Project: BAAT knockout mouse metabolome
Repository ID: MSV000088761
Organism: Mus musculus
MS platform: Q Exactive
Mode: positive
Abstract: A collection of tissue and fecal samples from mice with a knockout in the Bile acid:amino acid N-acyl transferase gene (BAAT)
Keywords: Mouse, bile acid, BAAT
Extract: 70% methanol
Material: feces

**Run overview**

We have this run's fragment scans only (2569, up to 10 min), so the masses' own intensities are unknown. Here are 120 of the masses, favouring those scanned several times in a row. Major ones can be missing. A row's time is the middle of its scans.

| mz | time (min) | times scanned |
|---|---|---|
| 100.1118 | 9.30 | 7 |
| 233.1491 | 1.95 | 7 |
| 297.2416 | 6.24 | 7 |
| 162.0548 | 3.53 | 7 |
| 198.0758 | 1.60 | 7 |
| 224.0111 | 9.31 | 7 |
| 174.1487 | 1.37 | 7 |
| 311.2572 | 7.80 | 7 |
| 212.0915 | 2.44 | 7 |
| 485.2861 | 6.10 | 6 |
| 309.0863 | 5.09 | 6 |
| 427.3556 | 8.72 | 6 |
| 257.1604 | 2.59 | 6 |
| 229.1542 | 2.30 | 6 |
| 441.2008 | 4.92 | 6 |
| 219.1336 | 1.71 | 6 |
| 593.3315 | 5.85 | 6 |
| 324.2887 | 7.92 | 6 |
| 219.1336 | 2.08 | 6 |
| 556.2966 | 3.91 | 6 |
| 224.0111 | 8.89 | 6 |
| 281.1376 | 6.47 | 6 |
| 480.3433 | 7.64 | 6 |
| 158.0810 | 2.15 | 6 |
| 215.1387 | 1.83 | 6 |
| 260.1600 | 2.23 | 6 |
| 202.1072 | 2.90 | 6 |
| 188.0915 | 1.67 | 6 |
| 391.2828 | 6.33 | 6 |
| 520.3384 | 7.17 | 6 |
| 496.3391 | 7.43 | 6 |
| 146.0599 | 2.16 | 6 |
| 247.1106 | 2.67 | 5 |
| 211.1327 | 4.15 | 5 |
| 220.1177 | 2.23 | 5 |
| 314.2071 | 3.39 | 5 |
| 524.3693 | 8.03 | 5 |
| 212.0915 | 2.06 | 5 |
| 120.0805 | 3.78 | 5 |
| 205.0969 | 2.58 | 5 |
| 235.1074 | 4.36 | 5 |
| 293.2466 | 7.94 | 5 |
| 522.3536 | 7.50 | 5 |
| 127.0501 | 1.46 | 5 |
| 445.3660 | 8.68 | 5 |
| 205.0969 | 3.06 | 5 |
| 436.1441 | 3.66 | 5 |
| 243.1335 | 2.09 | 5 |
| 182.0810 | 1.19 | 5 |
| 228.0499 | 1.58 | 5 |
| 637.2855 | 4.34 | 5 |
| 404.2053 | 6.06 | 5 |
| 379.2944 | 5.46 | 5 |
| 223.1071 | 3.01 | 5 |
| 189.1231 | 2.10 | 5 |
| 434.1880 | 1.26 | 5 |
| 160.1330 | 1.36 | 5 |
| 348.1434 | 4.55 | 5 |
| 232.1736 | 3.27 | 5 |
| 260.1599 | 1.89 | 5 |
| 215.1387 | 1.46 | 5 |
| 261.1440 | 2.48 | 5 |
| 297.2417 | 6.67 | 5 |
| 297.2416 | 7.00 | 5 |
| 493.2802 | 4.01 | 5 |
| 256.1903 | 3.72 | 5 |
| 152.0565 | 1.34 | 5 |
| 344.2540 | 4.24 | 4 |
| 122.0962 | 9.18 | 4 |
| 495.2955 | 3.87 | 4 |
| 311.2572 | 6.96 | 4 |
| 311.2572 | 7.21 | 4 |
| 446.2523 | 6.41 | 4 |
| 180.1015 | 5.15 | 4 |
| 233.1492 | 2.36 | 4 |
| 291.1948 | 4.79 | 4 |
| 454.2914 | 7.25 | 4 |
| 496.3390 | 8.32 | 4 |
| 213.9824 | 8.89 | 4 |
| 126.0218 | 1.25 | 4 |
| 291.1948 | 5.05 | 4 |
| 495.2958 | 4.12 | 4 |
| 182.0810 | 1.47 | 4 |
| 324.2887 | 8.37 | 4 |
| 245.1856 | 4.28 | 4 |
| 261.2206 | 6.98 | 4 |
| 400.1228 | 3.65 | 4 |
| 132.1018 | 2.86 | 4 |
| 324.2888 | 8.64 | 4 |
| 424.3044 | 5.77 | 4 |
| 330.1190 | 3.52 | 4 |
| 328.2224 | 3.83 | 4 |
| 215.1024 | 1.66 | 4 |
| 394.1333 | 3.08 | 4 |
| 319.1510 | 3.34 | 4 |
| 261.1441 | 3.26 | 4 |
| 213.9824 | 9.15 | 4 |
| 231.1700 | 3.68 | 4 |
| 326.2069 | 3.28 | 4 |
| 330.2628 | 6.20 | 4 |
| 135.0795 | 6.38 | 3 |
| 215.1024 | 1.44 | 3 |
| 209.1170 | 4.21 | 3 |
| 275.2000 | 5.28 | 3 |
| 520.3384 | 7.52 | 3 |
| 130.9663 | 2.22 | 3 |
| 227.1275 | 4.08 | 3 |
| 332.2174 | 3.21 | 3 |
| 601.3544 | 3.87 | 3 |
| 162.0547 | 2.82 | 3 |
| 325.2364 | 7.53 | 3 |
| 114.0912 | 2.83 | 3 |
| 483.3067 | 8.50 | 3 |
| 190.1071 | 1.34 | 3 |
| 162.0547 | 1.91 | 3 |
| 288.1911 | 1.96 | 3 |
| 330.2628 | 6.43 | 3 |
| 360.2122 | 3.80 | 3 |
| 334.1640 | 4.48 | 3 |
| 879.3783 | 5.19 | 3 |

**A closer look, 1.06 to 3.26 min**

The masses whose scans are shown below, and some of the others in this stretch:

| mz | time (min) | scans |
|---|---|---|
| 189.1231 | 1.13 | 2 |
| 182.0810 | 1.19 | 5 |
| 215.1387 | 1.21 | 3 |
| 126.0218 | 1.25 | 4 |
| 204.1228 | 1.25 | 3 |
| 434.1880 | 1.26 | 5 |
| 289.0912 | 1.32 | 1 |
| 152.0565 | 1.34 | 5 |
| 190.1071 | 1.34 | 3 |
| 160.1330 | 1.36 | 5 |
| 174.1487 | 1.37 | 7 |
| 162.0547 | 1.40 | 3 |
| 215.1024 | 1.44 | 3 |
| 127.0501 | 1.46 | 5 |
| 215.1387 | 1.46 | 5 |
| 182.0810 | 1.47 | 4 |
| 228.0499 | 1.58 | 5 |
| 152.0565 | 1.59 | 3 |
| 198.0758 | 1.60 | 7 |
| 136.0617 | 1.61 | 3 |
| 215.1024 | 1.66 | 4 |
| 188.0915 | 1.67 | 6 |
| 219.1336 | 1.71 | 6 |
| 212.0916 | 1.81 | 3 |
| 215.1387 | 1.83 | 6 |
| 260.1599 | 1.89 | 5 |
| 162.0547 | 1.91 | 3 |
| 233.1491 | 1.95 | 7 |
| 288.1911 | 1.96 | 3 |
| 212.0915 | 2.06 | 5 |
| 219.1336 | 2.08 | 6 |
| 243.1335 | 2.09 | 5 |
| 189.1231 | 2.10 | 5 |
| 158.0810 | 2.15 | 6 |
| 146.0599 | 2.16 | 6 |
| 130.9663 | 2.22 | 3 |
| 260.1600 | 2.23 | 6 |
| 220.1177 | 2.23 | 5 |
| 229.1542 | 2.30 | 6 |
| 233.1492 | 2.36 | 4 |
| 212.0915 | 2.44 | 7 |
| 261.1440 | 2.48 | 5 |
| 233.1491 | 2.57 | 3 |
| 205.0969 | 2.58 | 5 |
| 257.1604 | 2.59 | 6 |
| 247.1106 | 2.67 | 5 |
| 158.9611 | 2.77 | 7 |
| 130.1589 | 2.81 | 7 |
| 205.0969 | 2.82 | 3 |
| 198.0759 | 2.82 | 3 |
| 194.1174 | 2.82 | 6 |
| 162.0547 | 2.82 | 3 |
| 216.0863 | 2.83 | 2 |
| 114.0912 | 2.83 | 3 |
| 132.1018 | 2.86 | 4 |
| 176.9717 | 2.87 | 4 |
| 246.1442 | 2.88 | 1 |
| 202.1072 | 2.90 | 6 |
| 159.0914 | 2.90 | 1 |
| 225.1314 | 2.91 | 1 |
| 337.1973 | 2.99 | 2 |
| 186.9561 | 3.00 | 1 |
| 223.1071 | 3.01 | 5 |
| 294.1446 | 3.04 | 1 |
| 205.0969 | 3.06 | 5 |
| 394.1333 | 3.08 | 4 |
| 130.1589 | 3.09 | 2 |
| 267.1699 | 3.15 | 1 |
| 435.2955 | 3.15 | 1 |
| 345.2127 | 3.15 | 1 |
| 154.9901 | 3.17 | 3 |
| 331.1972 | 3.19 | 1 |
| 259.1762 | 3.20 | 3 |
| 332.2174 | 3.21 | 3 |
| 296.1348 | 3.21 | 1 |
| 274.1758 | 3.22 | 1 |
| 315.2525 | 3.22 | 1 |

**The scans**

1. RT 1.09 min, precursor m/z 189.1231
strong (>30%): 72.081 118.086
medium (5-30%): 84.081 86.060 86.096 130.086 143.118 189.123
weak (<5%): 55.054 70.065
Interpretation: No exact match. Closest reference: Gly-Val, CC(C)C(NC(=O)CN)C(=O)O ([M+H]+ 175.1077), shifted by +14.0157 (+CH2). That gives C8H16N2O3 ([M+H]+). Likely change: one more CH2 (methylated form or homolog). The scaffold is a hypothesis.
Peak assignments: 55.054 C4H7+; 70.065 C4H8N+; 72.081 C4H10N+; 84.081 C5H10N+; 86.096 C5H12N+; 118.086 C5H12NO2+; 130.086 C6H12NO2+; 143.118 C7H15N2O+; 189.123 precursor

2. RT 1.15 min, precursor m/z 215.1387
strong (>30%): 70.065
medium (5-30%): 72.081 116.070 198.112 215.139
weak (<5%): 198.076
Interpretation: Level 2: H-Pro-Val-OH | C10H18N2O3 | [M+H]+ | CC(C)C(NC(=O)C1CCCN1)C(=O)O. Compound class: Organic acids and derivatives / Carboxylic acids and derivatives.
Peak assignments: 70.065 C4H8N+ pyrrolinium (proline/pyrrolidine immonium); 72.081 C4H10N+ valine immonium; 116.070 C5H10NO2+ from *NC(C(=O)O)C(C)C; 215.139 precursor

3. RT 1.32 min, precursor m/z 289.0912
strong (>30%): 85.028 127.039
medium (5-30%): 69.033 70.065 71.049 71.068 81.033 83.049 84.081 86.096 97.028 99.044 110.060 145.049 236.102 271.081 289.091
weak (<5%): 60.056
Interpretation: Level 4: C12H16O8 | [M+H]+.
Peak assignments: 69.033 C4H5O+; 71.049 C4H7O+; 81.033 C5H5O+; 83.049 C5H7O+; 85.028 C4H5O2+; 97.028 C5H5O2+; 99.044 C5H7O2+; 127.039 C6H7O3+; 145.049 C6H9O4+; 271.081 C12H15O7+; 289.091 precursor

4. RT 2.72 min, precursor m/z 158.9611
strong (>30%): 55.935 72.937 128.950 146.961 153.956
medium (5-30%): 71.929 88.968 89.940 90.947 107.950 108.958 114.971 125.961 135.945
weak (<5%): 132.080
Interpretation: Likely inorganic or metal-containing ion. (p = 0.80)

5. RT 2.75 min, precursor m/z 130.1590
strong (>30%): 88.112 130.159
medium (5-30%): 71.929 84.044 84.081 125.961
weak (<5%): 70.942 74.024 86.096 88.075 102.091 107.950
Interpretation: Best ion formula, uncertain: C8H20N+. (p = 0.78). Class: Organonitrogen compounds.
Peak assignments: 86.096 C5H12N+; 88.112 C5H14N+; 130.159 precursor

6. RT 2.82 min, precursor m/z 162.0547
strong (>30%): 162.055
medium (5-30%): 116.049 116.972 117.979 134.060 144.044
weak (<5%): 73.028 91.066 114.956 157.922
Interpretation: C9H8NO2+; most likely C9H7NO2 as [M+H]+. No structure assigned.

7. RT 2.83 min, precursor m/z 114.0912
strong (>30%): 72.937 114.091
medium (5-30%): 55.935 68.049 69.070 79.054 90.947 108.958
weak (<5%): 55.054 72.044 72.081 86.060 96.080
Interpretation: C6H12NO+; most likely C6H11NO as [M+H]+. No structure assigned.

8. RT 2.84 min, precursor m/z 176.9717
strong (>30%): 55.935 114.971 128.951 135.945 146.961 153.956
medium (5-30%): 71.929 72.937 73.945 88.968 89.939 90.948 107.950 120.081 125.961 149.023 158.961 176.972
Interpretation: Likely inorganic or metal-containing ion. (p = 0.80)

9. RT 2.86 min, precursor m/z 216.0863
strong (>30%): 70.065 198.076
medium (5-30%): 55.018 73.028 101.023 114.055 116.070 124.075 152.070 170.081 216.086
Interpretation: [M+H]+ of C9H13NO5, probably Succinyl-L-proline, O=C(O)CCC(=O)N1CCCC1C(=O)O. (p = 0.78). Class: Carboxylic acids and derivatives.
Peak assignments: 55.018 C3H3O+; 70.065 C4H8N+ pyrrolinium (proline/pyrrolidine immonium); 73.028 C3H5O2+; 101.023 C4H5O3+ from *C(=O)CCC(=O)O; 114.055 C5H8NO2+ from *N1CCCC1C(=O)O; 116.070 C5H10NO2+ from *N1CCCC1C(=O)O; 124.075 C7H10NO+; 152.070 C8H10NO2+; 170.081 C8H12NO3+; 198.076 C9H12NO4+; 216.086 precursor
Possible structures for C9H13NO5 [M+H]+ (probability): Succinyl-L-proline, O=C(O)CCC(=O)N1CCCC1C(=O)O, p=0.78; other, p=0.22

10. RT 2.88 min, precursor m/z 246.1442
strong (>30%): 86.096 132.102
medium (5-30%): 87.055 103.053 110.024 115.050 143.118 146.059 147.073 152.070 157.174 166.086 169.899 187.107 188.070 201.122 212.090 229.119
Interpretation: C10H20N3O4+; most likely C10H19N3O4 as [M+H]+. No structure assigned. (p = 0.96). Class: Carboxylic acids and derivatives.
Peak assignments: 86.096 C5H12N+; 87.055 C3H7N2O+; 103.053 C8H7+; 110.024 C5H4NO2+; 115.050 C4H7N2O2+; 132.102 C6H14NO2+; 143.118 C7H15N2O+; 146.059 C9H8NO+; 152.070 C8H10NO2+; 166.086 C9H12NO2+; 187.107 C8H15N2O3+
Possible structures for C10H19N3O4 [M+H]+ (probability): Asn-Leu, CC(C)CC(NC(=O)C(N)CC(N)=O)C(=O)O, p=0.17; Asparaginyl-Isoleucine, CCC(C)C(NC(=O)C(N)CC(N)=O)C(=O)O, p=0.09; other, p=0.74

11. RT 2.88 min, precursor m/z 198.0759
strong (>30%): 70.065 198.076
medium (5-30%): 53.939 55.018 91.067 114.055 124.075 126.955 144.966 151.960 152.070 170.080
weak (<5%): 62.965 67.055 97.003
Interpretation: Comes out with scan 9, and together they fit one molecule, C9H13NO5, as [M+H]+ there and [M+H-H2O]+ here. [M+H-H2O]+ of C9H13NO5, probably Succinyl-L-proline, O=C(O)CCC(=O)N1CCCC1C(=O)O. (p = 0.76).
Peak assignments: 55.018 C3H3O+; 67.055 C5H7+; 70.065 C4H8N+ pyrrolinium (proline/pyrrolidine immonium); 114.055 C5H8NO2+ from *N1CCCC1C(=O)O; 124.075 C7H10NO+; 152.070 C8H10NO2+; 170.080 C8H12NO3+; 198.076 precursor
Possible structures for C9H13NO5 [M+H-H2O]+ (probability): Succinyl-L-proline, O=C(O)CCC(=O)N1CCCC1C(=O)O, p=0.76; other, p=0.24

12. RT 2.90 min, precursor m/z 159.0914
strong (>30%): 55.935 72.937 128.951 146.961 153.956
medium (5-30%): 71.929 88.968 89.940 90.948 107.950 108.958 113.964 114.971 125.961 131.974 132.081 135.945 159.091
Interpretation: Likely inorganic or metal-containing ion. (p = 0.80)

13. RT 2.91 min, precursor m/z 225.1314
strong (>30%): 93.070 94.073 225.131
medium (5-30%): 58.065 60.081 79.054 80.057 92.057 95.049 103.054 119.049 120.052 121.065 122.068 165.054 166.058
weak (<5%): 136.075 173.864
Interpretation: Losses from the precursor: C3H9N to 166.058. Low-mass fragments fit 121.065 C8H9O+, 95.049 C6H7O+, 93.070 C7H9+, 79.054 C6H7+, 60.081 C3H10N+, 58.065 C3H8N+.

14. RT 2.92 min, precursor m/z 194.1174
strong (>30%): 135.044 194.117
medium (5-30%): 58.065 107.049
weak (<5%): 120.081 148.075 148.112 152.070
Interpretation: Tentatively (4-carboxyphenyl)methyl-trimethylazanium, C[N+](C)(C)Cc1ccc(C(=O)O)cc1 (C11H16NO2, [M]+). (p = 0.56).
Peak assignments: 58.065 C3H8N+; 107.049 C7H7O+; 120.081 C8H10N+; 135.044 C8H7O2+; 148.075 C9H10NO+; 148.112 C10H14N+; 152.070 C8H10NO2+; 194.117 precursor
Possible structures for C11H16NO2 [M]+ (probability): (4-carboxyphenyl)methyl-trimethylazanium, C[N+](C)(C)Cc1ccc(C(=O)O)cc1, p=0.56; (3-carboxyphenyl)methyl-trimethylazanium, C[N+](C)(C)Cc1cccc(C(=O)O)c1, p=0.06; other, p=0.38

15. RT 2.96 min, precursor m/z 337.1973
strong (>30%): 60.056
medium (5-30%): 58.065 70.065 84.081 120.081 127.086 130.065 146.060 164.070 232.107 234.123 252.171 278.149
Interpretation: Low-mass fragments fit 130.065 C9H8N+, 127.086 C6H11N2O+, 120.081 C8H10N+, 84.081 C5H10N+, 70.065 C4H8N+, 58.065 C3H8N+. Possible markers: 120.081 (phenylalanine immonium), 84.081 (lysine or pipecolate immonium). Candidate ion formulas, none certain: C15H25N6O3+, score 0.23.

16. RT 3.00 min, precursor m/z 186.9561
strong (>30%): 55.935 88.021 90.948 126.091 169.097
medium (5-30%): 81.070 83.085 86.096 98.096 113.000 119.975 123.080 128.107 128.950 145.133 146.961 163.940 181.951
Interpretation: Reads as iron adduct ion (FeC4H5NO4+). (p = 0.81)

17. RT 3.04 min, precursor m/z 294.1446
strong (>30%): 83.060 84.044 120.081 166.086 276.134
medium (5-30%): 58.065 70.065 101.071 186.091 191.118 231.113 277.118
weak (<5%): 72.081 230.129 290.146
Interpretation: [M+H]+ of C14H19N3O4; a weak lead is Gln-Phe, NC(=O)CCC(N)C(=O)NC(Cc1ccccc1)C(=O)O or something close to it. (p = 0.70). Class: Carboxylic acids and derivatives.
Peak assignments: 58.065 C3H8N+; 70.065 C4H8N+; 72.081 C4H10N+; 83.060 C4H7N2+; 84.044 C4H6NO+; 101.071 C4H9N2O+; 120.081 C8H10N+; 166.086 C9H12NO2+; 186.091 C12H12NO+; 191.118 C11H15N2O+; 230.129 C13H16N3O+; 231.113 C13H15N2O2+; 276.134 C14H18N3O3+; 277.118 C14H17N2O4+

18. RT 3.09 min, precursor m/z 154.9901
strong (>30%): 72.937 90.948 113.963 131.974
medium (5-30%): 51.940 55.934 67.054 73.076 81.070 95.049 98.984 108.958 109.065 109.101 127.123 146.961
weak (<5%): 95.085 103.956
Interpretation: Likely inorganic or metal-containing ion. (p = 0.80)

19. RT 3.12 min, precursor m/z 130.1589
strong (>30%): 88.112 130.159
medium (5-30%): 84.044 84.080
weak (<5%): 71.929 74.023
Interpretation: Best ion formula, uncertain: C8H20N+. (p = 0.78).
Peak assignments: 88.112 C5H14N+; 130.159 precursor

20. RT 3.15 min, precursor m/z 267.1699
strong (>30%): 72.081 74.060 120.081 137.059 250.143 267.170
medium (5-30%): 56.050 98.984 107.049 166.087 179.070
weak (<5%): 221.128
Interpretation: Tentatively COc1cc(CCC(=O)NCCCCN)ccc1O (C14H22N2O3, [M+H]+). (p = 0.53).
Peak assignments: 56.050 C3H6N+; 72.081 C4H10N+; 74.060 C3H8NO+; 107.049 C7H7O+; 120.081 C8H10N+; 137.059 C8H9O2+; 166.087 C9H12NO2+; 179.070 C10H11O3+; 221.128 C12H17N2O2+; 250.143 C14H20NO3+; 267.170 precursor
Possible structures for C14H22N2O3 [M+H]+ (probability): COc1cc(CCC(=O)NCCCCN)ccc1O, p=0.53; COc1ccc(CCC(=O)NCCCCN)cc1O (in silico), p=0.03; other, p=0.44

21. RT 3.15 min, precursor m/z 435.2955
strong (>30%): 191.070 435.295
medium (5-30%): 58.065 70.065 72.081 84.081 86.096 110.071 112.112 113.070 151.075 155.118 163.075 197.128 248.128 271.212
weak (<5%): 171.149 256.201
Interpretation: Candidate ion formulas, none certain: C23H39N4O4+, score 0.75. The first would be C23H38N4O4 as [M+H]+. Assuming C23H39N4O4+: assigned ions: 271.212 C13H27N4O2+, 256.201 C13H26N3O2+, 248.128 C14H18NO3+, 197.128 C10H17N2O2+, 191.070 C11H11O3+, 171.149 C9H19N2O+, 163.075 C10H11O2+, 155.118 C8H15N2O+, 151.075 C9H11O2+, 113.070 C5H9N2O+, 112.112 C7H14N+, 110.071 C5H8N3+, 86.096 C5H12N+, 84.081 C5H10N+, 72.081 C4H10N+, 70.065 C4H8N+, 58.065 C3H8N+.

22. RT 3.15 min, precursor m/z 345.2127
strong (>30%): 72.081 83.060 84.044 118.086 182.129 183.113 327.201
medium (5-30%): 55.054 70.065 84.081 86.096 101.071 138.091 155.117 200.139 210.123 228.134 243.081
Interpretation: [M+H]+ of C15H28N4O5; a weak lead is Gln-Val-Val, CC(C)C(NC(=O)C(NC(=O)C(N)CCC(N)=O)C(C)C)C(=O)O or something close to it. (p = 0.51). Class: Polypeptides.
Peak assignments: 55.054 C4H7+; 70.065 C4H8N+; 72.081 C4H10N+; 83.060 C4H7N2+; 84.044 C4H6NO+; 84.081 C5H10N+; 86.096 C5H12N+; 101.071 C4H9N2O+; 118.086 C5H12NO2+; 138.091 C8H12NO+; 155.117 C8H15N2O+; 182.129 C9H16N3O+; 183.113 C9H15N2O2+; 200.139 C9H18N3O2+; 210.123 C10H16N3O2+; 228.134 C10H18N3O3+; 327.201 C15H27N4O4+
Possible structures for C15H28N4O5 [M+H]+ (probability): Gln-Val-Val, CC(C)C(NC(=O)C(NC(=O)C(N)CCC(N)=O)C(C)C)C(=O)O, p=0.39; other, p=0.61

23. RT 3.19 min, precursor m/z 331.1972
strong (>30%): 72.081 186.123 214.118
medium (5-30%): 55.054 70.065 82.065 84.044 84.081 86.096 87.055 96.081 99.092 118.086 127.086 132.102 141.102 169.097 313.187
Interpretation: [M+H]+ of C14H26N4O5; a weak lead is Asn-Val-Val, CC(C)C(NC(=O)C(NC(=O)C(N)CC(N)=O)C(C)C)C(=O)O or something close to it. (p = 0.51). Class: Polypeptides.
Peak assignments: 55.054 C4H7+; 70.065 C4H8N+; 72.081 C4H10N+; 82.065 C5H8N+; 84.044 C4H6NO+; 84.081 C5H10N+; 86.096 C5H12N+; 87.055 C3H7N2O+; 96.081 C6H10N+; 99.092 C5H11N2+; 118.086 C5H12NO2+; 127.086 C6H11N2O+; 132.102 C6H14NO2+; 141.102 C7H13N2O+; 169.097 C8H13N2O2+; 186.123 C8H16N3O2+; 214.118 C9H16N3O3+; 313.187 C14H25N4O4+
Possible structures for C14H26N4O5 [M+H]+ (probability): Asn-Val-Val, CC(C)C(NC(=O)C(NC(=O)C(N)CC(N)=O)C(C)C)C(=O)O, p=0.35; Gln-Ala-Leu, CC(C)CC(NC(=O)C(C)NC(=O)C(N)CCC(N)=O)C(=O)O, p=0.04; other, p=0.61

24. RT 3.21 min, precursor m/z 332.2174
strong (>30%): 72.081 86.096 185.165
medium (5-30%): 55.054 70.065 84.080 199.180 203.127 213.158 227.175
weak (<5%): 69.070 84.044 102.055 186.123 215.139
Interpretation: C15H30N3O5+; most likely C15H29N3O5 as [M+H]+. No structure assigned. (p = 0.96). Class: Polypeptides.
Peak assignments: 55.054 C4H7+; 69.070 C5H9+; 70.065 C4H8N+; 72.081 C4H10N+; 84.044 C4H6NO+; 84.080 C5H10N+; 86.096 C5H12N+; 102.055 C4H8NO2+; 185.165 C10H21N2O+; 186.123 C8H16N3O2+; 199.180 C11H23N2O+; 203.127 C10H19O4+; 213.158 C11H21N2O2+; 215.139 C10H19N2O3+; 227.175 C12H23N2O2+
Possible structures for C15H29N3O5 [M+H]+ (probability): Ile-Ile-Ser, CCC(C)C(N)C(=O)NC(C(=O)NC(CO)C(=O)O)C(C)CC, p=0.09; Ile-Leu-Ser, CCC(C)C(N)C(=O)NC(CC(C)C)C(=O)NC(CO)C(=O)O, p=0.08; Leu-Ile-Ser, CCC(C)C(NC(=O)C(N)CC(C)C)C(=O)NC(CO)C(=O)O, p=0.07; Leu-Leu-Ser, CC(C)CC(N)C(=O)NC(CC(C)C)C(=O)NC(CO)C(=O)O, p=0.05; other, p=0.71

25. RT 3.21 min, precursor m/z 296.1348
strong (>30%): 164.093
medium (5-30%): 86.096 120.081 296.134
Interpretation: Tentatively N6,N6-Dimethyladenosine, CN(C)c1ncnc2c1ncn2C1OC(CO)C(O)C1O (C12H17N5O4, [M+H]+). (p = 0.57). Class: Purine nucleosides.
Peak assignments: 86.096 C5H12N+; 120.081 C8H10N+; 164.093 C7H10N5+; 296.134 precursor
Possible structures for C12H17N5O4 [M+H]+ (probability): N6,N6-Dimethyladenosine, CN(C)c1ncnc2c1ncn2C1OC(CO)C(O)C1O, p=0.57; other, p=0.43

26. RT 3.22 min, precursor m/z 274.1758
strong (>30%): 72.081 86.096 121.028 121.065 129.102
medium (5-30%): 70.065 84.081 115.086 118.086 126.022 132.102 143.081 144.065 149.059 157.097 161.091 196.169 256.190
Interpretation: Best ion formula, uncertain: C12H24N3O4+. (p = 0.80). Class: Carboxylic acids and derivatives.
Peak assignments: 70.065 C4H8N+; 72.081 C4H10N+; 84.081 C5H10N+; 86.096 C5H12N+; 115.086 C5H11N2O+; 118.086 C5H12NO2+; 121.028 C7H5O2+; 121.065 C8H9O+; 129.102 C6H13N2O+; 132.102 C6H14NO2+; 143.081 C6H11N2O2+; 144.065 C6H10NO3+; 149.059 C9H9O2+; 157.097 C7H13N2O2+; 161.091 C6H13N2O3+
Possible structures for C12H23N3O4 [M+H]+ (probability): Gly-Val-Val, CC(C)C(NC(=O)C(NC(=O)CN)C(C)C)C(=O)O, p=0.07; Ala-Ala-Leu, CC(C)CC(NC(=O)C(C)NC(=O)C(C)N)C(=O)O, p=0.05; CCC(C)C(NC(=O)C(CCCN)NC=O)C(=O)O (in silico), p=0.03; other, p=0.85

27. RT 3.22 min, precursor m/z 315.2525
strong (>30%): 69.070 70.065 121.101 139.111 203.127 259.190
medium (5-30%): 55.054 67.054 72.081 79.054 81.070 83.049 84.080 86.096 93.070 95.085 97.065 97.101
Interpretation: Losses from the precursor: C4H8 to 259.190. Low-mass fragments fit 139.111 C9H15O+, 97.101 C7H13+, 97.065 C6H9O+, 95.085 C7H11+, 93.070 C7H9+, 86.096 C5H12N+, 84.080 C5H10N+, 83.049 C5H7O+, 81.070 C6H9+, 79.054 C6H7+, 72.081 C4H10N+, 70.065 C4H8N+, 69.070 C5H9+, 67.054 C5H7+, 55.054 C4H7+. Possible markers: 84.080 (lysine or pipecolate immonium), 70.065 (proline immonium).

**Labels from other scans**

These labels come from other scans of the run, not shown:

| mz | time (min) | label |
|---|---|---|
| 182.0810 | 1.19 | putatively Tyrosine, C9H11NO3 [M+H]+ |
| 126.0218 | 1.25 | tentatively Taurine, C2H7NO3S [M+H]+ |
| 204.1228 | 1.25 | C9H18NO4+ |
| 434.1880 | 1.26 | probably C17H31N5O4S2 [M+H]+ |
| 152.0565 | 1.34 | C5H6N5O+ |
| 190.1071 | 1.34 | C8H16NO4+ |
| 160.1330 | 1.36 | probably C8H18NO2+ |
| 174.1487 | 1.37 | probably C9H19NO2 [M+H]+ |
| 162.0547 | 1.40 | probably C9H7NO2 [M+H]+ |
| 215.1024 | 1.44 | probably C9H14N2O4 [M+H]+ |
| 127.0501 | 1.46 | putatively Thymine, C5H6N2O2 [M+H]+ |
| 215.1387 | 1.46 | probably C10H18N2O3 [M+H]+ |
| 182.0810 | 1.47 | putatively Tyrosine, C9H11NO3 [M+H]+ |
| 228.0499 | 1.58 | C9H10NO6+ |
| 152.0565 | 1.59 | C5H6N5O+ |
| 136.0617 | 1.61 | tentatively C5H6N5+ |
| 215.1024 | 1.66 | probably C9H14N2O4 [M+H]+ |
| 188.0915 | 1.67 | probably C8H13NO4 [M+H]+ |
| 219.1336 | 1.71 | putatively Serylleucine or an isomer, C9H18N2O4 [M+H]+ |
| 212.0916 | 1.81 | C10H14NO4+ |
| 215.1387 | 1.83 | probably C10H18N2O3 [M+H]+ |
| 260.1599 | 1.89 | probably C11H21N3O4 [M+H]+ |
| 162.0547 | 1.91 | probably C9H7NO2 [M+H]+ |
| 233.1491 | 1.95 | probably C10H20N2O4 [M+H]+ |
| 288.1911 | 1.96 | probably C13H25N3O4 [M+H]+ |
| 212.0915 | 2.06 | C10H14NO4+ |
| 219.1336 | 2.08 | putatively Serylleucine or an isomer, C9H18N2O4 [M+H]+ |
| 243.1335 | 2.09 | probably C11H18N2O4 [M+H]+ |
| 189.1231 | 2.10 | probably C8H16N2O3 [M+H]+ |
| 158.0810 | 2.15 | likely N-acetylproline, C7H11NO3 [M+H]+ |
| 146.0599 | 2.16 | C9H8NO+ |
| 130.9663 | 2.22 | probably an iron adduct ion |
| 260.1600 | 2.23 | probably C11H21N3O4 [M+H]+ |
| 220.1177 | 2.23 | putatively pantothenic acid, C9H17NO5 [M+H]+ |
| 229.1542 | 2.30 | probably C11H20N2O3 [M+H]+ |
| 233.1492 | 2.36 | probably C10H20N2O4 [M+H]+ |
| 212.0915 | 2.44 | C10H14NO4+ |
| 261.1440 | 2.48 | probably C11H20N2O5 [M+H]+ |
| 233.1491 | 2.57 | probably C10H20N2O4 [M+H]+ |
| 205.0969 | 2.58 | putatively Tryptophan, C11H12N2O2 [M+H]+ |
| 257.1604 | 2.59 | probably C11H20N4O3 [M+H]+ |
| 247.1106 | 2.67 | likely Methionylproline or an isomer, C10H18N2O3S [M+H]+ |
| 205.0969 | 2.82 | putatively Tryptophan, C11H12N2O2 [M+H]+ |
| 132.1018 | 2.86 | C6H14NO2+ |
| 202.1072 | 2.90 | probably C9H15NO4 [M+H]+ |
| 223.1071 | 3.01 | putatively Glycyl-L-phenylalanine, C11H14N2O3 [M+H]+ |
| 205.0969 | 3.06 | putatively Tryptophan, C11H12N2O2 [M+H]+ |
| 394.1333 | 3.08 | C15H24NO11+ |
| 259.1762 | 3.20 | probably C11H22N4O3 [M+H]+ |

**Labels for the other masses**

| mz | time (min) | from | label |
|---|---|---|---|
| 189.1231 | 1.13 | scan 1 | probably C8H16N2O3 [M+H]+ |
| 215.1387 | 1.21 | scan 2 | putatively H-Pro-Val-OH, C10H18N2O3 [M+H]+ |
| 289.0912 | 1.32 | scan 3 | probably C12H16O8 [M+H]+ |
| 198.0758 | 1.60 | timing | probably [M+H-NH3]+ of the molecule that gives 215.1024 (C9H14N2O4) |
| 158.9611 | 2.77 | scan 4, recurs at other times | probably an inorganic or metal-containing ion (perhaps background, or a peak's tail) |
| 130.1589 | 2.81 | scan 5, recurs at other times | tentatively C8H20N+ (perhaps background, or a peak's tail) |
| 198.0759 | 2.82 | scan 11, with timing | probably [M+H-H2O]+ of the molecule that gives 216.0863 (likely Succinyl-L-proline) |
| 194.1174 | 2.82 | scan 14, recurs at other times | tentatively (4-carboxyphenyl)methyl-trimethylazanium, C11H16NO2 [M]+, usually a lab contaminant (perhaps background, or a peak's tail) |
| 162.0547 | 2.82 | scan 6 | probably C9H7NO2 [M+H]+ |
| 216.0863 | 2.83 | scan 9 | likely Succinyl-L-proline, C9H13NO5 [M+H]+ |
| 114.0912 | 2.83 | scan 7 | probably C6H11NO [M+H]+ |
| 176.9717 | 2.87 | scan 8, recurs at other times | probably an inorganic or metal-containing ion (perhaps background, or a peak's tail) |
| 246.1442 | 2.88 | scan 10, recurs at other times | probably C10H19N3O4 [M+H]+ (perhaps background, or a peak's tail) |
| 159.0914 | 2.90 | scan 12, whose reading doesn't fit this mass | unlabelled |
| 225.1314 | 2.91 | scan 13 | unlabelled |
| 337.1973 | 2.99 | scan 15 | unlabelled |
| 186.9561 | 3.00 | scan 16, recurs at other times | probably an iron adduct ion (perhaps background, or a peak's tail) |
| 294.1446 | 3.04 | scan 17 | tentatively Gln-Phe or an isomer, C14H19N3O4 [M+H]+ |
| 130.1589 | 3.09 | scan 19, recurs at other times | tentatively C8H20N+ (perhaps background, or a peak's tail) |
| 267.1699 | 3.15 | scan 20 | tentatively COc1cc(CCC(=O)NCCCCN)ccc1O, C14H22N2O3 [M+H]+ |
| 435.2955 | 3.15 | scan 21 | unlabelled |
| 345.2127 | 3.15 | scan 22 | tentatively Gln-Val-Val or an isomer, C15H28N4O5 [M+H]+ |
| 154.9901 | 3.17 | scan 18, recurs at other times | probably an inorganic or metal-containing ion (perhaps background, or a peak's tail) |
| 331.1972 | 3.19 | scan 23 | tentatively Asn-Val-Val or an isomer, C14H26N4O5 [M+H]+ |
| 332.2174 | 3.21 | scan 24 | probably C15H29N3O5 [M+H]+ |
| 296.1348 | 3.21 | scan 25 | tentatively N6,N6-Dimethyladenosine, C12H17N5O4 [M+H]+ |
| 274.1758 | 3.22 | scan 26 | tentatively C12H24N3O4+ |
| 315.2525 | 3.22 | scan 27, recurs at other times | unlabelled (perhaps background, or a peak's tail) |

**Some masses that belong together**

- At 1.66 min, 2 masses probably come from one molecule, C9H14N2O4: 215.1024 [M+H]+ and 198.0758 [M+H-NH3]+.
- At 2.83 min, 2 masses probably come from one molecule, likely Succinyl-L-proline (C9H13NO5): 216.0863 [M+H]+ and 198.0759 [M+H-H2O]+.